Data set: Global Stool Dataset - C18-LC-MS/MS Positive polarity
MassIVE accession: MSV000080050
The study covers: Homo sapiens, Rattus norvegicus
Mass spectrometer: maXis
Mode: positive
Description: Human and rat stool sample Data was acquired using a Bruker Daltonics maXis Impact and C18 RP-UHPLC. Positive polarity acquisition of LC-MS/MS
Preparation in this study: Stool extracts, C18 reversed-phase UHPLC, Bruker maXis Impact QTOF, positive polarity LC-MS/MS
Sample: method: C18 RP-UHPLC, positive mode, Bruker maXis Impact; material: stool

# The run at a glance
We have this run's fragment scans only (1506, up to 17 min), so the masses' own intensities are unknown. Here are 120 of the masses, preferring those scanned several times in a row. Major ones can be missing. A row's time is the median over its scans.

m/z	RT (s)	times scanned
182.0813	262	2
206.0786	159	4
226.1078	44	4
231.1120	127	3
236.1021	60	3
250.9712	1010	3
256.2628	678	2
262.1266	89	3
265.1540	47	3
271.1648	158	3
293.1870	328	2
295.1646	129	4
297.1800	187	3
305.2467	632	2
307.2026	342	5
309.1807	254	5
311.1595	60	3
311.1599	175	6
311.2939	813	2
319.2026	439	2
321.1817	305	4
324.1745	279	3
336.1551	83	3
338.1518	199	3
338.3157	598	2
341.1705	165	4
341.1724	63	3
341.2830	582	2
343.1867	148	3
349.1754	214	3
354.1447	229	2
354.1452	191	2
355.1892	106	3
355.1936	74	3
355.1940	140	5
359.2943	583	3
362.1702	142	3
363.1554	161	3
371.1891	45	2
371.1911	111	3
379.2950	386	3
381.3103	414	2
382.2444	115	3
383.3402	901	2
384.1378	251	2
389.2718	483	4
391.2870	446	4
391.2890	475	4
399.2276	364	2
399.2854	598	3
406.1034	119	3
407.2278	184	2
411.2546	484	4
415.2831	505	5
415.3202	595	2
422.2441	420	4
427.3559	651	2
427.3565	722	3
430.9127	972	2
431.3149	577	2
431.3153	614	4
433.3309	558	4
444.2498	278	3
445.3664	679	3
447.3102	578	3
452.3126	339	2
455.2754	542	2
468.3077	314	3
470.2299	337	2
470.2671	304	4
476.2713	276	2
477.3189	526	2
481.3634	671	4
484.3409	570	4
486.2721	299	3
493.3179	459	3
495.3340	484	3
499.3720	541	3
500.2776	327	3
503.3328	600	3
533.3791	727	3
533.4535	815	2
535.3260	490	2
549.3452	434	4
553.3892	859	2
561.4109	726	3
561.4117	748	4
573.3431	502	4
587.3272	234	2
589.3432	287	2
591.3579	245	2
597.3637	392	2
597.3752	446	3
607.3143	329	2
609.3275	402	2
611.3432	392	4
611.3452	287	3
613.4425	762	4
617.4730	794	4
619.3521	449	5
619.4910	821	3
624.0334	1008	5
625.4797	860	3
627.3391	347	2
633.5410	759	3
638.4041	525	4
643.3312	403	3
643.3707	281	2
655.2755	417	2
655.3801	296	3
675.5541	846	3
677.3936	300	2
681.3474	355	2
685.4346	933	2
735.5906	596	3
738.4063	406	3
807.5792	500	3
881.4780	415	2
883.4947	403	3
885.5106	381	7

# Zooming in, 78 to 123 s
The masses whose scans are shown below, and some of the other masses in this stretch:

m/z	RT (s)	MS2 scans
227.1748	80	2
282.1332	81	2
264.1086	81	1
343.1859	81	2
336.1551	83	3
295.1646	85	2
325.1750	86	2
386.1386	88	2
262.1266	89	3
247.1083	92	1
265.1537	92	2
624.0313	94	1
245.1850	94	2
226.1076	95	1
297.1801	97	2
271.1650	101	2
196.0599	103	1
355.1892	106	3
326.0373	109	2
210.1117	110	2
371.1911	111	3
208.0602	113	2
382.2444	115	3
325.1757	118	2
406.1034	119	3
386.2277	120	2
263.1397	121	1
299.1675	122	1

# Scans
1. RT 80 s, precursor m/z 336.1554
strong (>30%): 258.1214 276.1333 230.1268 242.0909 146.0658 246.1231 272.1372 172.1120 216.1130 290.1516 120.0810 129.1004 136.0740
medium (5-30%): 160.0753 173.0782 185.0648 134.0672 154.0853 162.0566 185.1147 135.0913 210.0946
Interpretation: Losses from the precursor: CH2O2 to 290.1516, C2H4O2 to 276.1333, CH2O2 + H2O to 272.1372. Low-mass fragments fit 172.1120 C12H14N+, 120.0810 C8H10N+. Formula: undetermined. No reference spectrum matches.

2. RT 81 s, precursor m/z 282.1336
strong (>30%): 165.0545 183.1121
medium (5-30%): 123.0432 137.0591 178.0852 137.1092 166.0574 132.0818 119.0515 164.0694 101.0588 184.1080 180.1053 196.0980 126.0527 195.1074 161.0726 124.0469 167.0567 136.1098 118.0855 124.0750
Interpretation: Peaks explained: 165.0545 C9H9O3+, 137.0591 C8H9O2+, 123.0432 C7H7O2+. Ion C14H20NO5+, likely [M+H]+ of C14H19NO5; structure open. Estimated probability 0.82.

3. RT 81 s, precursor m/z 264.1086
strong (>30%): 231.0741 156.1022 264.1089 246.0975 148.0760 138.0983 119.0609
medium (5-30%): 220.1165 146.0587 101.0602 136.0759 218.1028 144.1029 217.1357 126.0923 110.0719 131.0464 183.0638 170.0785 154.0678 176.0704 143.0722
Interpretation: Losses from the precursor: H2O to 246.0975, CH2O2 to 218.1028. Low-mass fragments fit 144.1029 C7H14NO2+, 126.0923 C7H12NO+. Formula: undetermined. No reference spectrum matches.

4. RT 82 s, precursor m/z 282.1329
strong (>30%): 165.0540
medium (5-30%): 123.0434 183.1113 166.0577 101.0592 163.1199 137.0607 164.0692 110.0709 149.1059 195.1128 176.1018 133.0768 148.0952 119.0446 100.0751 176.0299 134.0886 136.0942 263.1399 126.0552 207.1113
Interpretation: Assigned ions: 165.0540 C9H9O3+, 164.0692 C9H10NO2+, 148.0952 C6H14NO3+, 137.0607 C8H9O2+, 123.0434 C7H7O2+, 101.0592 C5H9O2+. Composition C14H20NO5+; not identified further. Estimated probability 0.91.

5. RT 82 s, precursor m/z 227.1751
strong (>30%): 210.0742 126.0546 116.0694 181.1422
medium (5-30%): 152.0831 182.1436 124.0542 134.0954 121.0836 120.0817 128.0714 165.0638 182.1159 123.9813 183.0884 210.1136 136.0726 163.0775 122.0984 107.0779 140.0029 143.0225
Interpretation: Losses from the precursor: C2H7N to 182.1159. Low-mass fragments fit 128.0714 C6H10NO2+, 116.0694 C5H10NO2+. Formula: undetermined. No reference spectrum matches.

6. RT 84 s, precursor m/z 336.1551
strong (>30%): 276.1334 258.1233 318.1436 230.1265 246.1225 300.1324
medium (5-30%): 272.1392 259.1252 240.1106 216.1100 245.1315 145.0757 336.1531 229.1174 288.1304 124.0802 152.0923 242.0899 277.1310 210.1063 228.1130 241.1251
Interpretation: Losses from the precursor: H2O to 318.1436, 2 H2O to 300.1324, C2H4O2 to 276.1334, CH2O2 + H2O to 272.1392. Formula candidates: C16H22N3O5+, score 0.68. The first would be C16H21N3O5 as [M+H]+. If C16H22N3O5+: fragments: 276.1334 C14H18N3O3+, 258.1233 C14H16N3O2+. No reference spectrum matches.

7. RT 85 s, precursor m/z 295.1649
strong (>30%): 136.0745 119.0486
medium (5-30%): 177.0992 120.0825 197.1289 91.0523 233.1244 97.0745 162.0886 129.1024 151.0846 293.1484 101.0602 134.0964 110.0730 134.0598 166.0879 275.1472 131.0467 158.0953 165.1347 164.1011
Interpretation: Fragment formulas: 197.1289 C10H17N2O2+, 136.0745 C8H10NO+, 119.0486 C8H7O+, 97.0745 C5H9N2+. Ion formula probably C15H23N2O4+. Estimated probability 0.53.

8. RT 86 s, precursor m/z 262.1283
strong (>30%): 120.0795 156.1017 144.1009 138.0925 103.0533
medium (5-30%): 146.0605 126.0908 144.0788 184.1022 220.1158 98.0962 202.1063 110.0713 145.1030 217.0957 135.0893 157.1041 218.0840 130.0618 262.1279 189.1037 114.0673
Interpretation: Losses from the precursor: C2H2O to 220.1158, C2H4O2 to 202.1063. Formula candidates: C11H20NO6+, score 0.64. The first would be C11H19NO6 as [M+H]+. If C11H20NO6+: fragment formulas: 156.1017 C8H14NO2+, 144.1009 C7H14NO2+, 120.0795 C8H10N+. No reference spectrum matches.

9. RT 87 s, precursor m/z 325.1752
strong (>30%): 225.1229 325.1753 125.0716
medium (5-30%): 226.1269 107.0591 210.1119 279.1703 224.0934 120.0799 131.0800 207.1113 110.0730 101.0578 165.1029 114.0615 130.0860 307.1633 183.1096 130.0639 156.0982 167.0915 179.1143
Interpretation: Losses from the precursor: CH2O2 to 279.1703. Formula candidates: C16H25N2O5+, score 0.80. The first would be C16H24N2O5 as [M+H]+. If C16H25N2O5+: fragments: 225.1229 C11H17N2O3+, 125.0716 C6H9N2O+. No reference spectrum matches.

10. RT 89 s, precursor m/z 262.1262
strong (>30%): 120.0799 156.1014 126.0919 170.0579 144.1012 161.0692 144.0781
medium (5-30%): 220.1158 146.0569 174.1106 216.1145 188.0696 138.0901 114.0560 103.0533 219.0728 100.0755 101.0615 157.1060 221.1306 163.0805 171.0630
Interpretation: Losses from the precursor: C2H2O to 220.1158. Formula candidates: C11H20NO6+, score 0.19. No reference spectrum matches.

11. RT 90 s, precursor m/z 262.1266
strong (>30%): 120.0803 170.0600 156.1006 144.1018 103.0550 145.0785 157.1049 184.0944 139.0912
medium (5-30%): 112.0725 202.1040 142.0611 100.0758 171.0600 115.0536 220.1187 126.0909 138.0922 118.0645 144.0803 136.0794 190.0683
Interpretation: Losses from the precursor: C2H4O2 to 202.1040. Low-mass fragments fit 138.0922 C8H12NO+, 103.0550 C8H7+. Formula: undetermined. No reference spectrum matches.

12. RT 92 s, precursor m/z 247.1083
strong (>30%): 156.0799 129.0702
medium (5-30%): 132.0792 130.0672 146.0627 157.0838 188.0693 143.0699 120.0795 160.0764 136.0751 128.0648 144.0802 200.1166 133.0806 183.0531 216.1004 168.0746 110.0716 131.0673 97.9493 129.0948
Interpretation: Fragment formulas: 188.0693 C11H10NO2+, 156.0799 C11H10N+, 143.0699 C7H11O3+, 132.0792 C9H10N+, 129.0702 C10H9+, 120.0795 C8H10N+. Ion C13H15N2O3+, likely [M+H]+ of C13H14N2O3; structure open. Estimated probability 0.79.

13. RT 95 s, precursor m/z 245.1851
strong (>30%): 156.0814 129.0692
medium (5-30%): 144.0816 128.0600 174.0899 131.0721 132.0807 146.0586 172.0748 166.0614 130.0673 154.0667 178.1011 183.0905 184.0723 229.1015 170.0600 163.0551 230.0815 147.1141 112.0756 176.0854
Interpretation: Formula: undetermined. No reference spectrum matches.

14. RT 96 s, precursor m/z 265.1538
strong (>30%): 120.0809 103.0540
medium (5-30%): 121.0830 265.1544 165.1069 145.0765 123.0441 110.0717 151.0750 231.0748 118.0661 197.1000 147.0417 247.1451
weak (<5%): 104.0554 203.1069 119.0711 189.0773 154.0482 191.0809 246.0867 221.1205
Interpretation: Assigned ions: 145.0765 C9H9N2+, 120.0809 C8H10N+, 103.0540 C8H7+. Ion C14H21N2O3+, likely [M+H]+ of C14H20N2O3; structure open. Estimated probability 0.80. Class: Carboxylic acids and derivatives.

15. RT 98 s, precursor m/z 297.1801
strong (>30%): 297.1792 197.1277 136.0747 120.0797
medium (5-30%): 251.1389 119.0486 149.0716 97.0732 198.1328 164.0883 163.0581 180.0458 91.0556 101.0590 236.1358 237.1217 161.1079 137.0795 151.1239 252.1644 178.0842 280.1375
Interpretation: Losses from the precursor: C2H6O to 251.1389, C6H10O4 to 151.1239. Fragments: 197.1277 C10H17N2O2+, 136.0747 C8H10NO+, 120.0797 C8H10N+. Ion formula probably C15H25N2O4+. Estimated probability 0.57.

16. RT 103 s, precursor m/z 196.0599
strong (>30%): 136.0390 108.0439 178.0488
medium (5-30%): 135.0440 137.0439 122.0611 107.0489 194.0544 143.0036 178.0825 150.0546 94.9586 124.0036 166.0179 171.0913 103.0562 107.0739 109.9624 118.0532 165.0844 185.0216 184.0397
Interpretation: Fragment formulas: 136.0390 C7H6NO2+, 108.0439 C6H6NO+. Composition C9H10NO4+; not identified further. Estimated probability 1.00.
Ranked candidates for C9H9NO4 [M+H]+:
- N-Acetyl Mesalazine, CC(=O)Nc1ccc(O)c(C(=O)O)c1, p=26%
- other, p=74%

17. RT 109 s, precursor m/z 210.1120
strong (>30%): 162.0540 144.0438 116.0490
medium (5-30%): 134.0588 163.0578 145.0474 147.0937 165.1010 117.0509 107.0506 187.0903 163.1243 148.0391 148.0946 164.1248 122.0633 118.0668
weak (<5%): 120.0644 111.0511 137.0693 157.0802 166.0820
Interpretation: Ion formula probably C11H16NO3+. A better scan would help confirm this. Estimated probability 0.87.

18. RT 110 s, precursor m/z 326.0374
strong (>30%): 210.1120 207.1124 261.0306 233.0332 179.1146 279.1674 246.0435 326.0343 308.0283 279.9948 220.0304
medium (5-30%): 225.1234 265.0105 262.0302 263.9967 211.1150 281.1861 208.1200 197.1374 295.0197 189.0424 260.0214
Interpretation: Losses from the precursor: H2O to 308.0283, C2H6O to 279.9948. Assigned ions: 308.0283 C11H10N5O2S2+, 279.9948 C9H6N5O2S2+, 260.0214 C10H6N5O2S+, 246.0435 C10H8N5OS+, 189.0424 C5H9N4O2S+. Ion formula probably C11H12N5O3S2+. Some main peaks are unassigned, so the spectrum may be mixed.

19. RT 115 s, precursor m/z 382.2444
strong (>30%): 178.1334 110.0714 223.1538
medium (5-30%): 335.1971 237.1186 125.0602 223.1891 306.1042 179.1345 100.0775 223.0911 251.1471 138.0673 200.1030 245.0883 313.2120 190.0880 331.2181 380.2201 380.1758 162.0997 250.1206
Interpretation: Ion formula probably C18H32N5O4+. A better scan would help confirm this. Estimated probability 0.78.
Ranked candidates for C18H31N5O4 [M+H]+:
- CC(C)CC(NC(=O)C(CC(C)C)NC(=O)C(N)Cc1cnc[nH]1)C(=O)O, p=15%
- CC(C)CC(N)C(=O)NC(Cc1cnc[nH]1)C(=O)NC(CC(C)C)C(=O)O, p=8%
- CCC(C)C(NC(=O)C(NC(=O)C(N)Cc1cnc[nH]1)C(C)CC)C(=O)O, p=6%
- CCC(C)C(NC(=O)C(N)Cc1cnc[nH]1)C(=O)NC(CC(C)C)C(=O)O, p=5%
- CCC(C)C(NC(=O)C(Cc1cnc[nH]1)NC(=O)C(N)CC(C)C)C(=O)O, p=3%
- other, p=63%

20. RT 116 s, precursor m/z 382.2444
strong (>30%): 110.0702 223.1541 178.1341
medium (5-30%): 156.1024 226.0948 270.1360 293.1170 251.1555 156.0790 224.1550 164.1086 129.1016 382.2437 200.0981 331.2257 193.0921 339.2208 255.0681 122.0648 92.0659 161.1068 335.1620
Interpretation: Ion formula probably C18H32N5O4+. A better scan would help confirm this. Estimated probability 0.65.
Ranked candidates for C18H31N5O4 [M+H]+:
- CCC(C)C(NC(=O)C(NC(=O)C(N)Cc1cnc[nH]1)C(C)CC)C(=O)O, p=8%
- CC(C)CC(NC(=O)C(CC(C)C)NC(=O)C(N)Cc1cnc[nH]1)C(=O)O, p=7%
- CC(C)CC(N)C(=O)NC(Cc1cnc[nH]1)C(=O)NC(CC(C)C)C(=O)O, p=6%
- CCC(C)C(NC(=O)C(N)Cc1cnc[nH]1)C(=O)NC(CC(C)C)C(=O)O, p=6%
- CCC(C)C(NC(=O)C(Cc1cnc[nH]1)NC(=O)C(N)CC(C)C)C(=O)O, p=5%
- other, p=68%

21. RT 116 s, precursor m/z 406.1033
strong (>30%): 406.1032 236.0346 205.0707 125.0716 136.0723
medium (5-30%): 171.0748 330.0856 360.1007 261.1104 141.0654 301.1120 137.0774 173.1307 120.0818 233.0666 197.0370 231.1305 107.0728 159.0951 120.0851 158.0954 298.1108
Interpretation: Formula candidates: C16H19F3N3O4S+, score 0.90; C18H20N3O6S+, score 0.08. The first would be C16H18F3N3O4S as [M+H]+. If C16H19F3N3O4S+: assigned ions: 360.1007 C15H17F3N3O2S+, 173.1307 C13H17+, 159.0951 C7H15N2S+, 136.0723 C3H10N3O3+. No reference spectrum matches.

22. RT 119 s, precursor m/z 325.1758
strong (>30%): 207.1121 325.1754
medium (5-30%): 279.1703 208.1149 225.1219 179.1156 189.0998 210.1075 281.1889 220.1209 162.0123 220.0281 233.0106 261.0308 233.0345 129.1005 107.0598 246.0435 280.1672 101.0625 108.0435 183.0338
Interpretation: Losses from the precursor: CH2O2 to 279.1703, C6H10O4 to 179.1156. Ion formula probably C16H25N2O5+. A better scan would help confirm this. Estimated probability 0.67.

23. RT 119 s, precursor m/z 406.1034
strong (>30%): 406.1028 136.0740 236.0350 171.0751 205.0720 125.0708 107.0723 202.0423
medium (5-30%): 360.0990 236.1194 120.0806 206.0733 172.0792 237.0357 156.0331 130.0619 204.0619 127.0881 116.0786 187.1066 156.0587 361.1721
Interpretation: Losses from the precursor: CH2O2 to 360.0990. Low-mass fragments fit 120.0806 C8H10N+. Formula candidates: C18H20N3O6S+, score 0.10. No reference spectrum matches.

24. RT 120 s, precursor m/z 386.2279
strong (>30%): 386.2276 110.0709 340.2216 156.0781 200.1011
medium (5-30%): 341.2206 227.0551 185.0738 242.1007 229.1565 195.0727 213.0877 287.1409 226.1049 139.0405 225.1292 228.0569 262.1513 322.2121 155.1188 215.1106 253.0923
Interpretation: Losses from the precursor: CH2O2 to 340.2216, CH2O2 + H2O to 322.2121. Formula candidates: C18H32N3O6+, score 0.51. The first would be C18H31N3O6 as [M+H]+. If C18H32N3O6+: peaks explained: 340.2216 C17H30N3O4+, 110.0709 C5H8N3+. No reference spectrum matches.

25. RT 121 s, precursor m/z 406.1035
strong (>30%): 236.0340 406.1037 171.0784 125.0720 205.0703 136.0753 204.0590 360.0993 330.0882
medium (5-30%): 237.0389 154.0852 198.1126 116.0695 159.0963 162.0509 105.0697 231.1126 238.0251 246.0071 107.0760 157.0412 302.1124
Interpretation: Losses from the precursor: CH2O2 to 360.0993. Low-mass fragments fit 125.0720 C6H9N2O+, 116.0695 C5H10NO2+, 105.0697 C8H9+. Formula candidates: C18H20N3O6S+, score 0.08. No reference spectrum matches.

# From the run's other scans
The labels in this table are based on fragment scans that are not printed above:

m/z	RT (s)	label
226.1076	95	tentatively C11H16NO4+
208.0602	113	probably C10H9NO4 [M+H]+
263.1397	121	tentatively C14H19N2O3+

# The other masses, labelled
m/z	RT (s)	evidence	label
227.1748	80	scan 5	unknown
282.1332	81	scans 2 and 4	probably C14H19NO5 [M+H]+
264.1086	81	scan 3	unknown
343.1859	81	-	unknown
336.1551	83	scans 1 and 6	unknown
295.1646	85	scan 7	tentatively C15H23N2O4+
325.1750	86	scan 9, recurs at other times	unknown (perhaps background, or a peak's tail)
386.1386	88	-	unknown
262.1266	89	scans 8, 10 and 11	unknown
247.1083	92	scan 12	probably C13H14N2O3 [M+H]+
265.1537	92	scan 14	probably C14H20N2O3 [M+H]+
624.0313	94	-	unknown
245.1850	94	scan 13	unknown
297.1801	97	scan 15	tentatively C15H25N2O4+
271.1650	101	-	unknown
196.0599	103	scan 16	C9H10NO4+
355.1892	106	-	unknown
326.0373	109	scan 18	tentatively C11H12N5O3S2+ (the spectrum may be mixed)
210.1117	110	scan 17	tentatively C11H16NO3+
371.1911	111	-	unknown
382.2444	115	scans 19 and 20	tentatively C18H32N5O4+
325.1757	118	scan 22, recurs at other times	tentatively C16H25N2O5+ (perhaps background, or a peak's tail)
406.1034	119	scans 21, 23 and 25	unknown
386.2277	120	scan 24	unknown
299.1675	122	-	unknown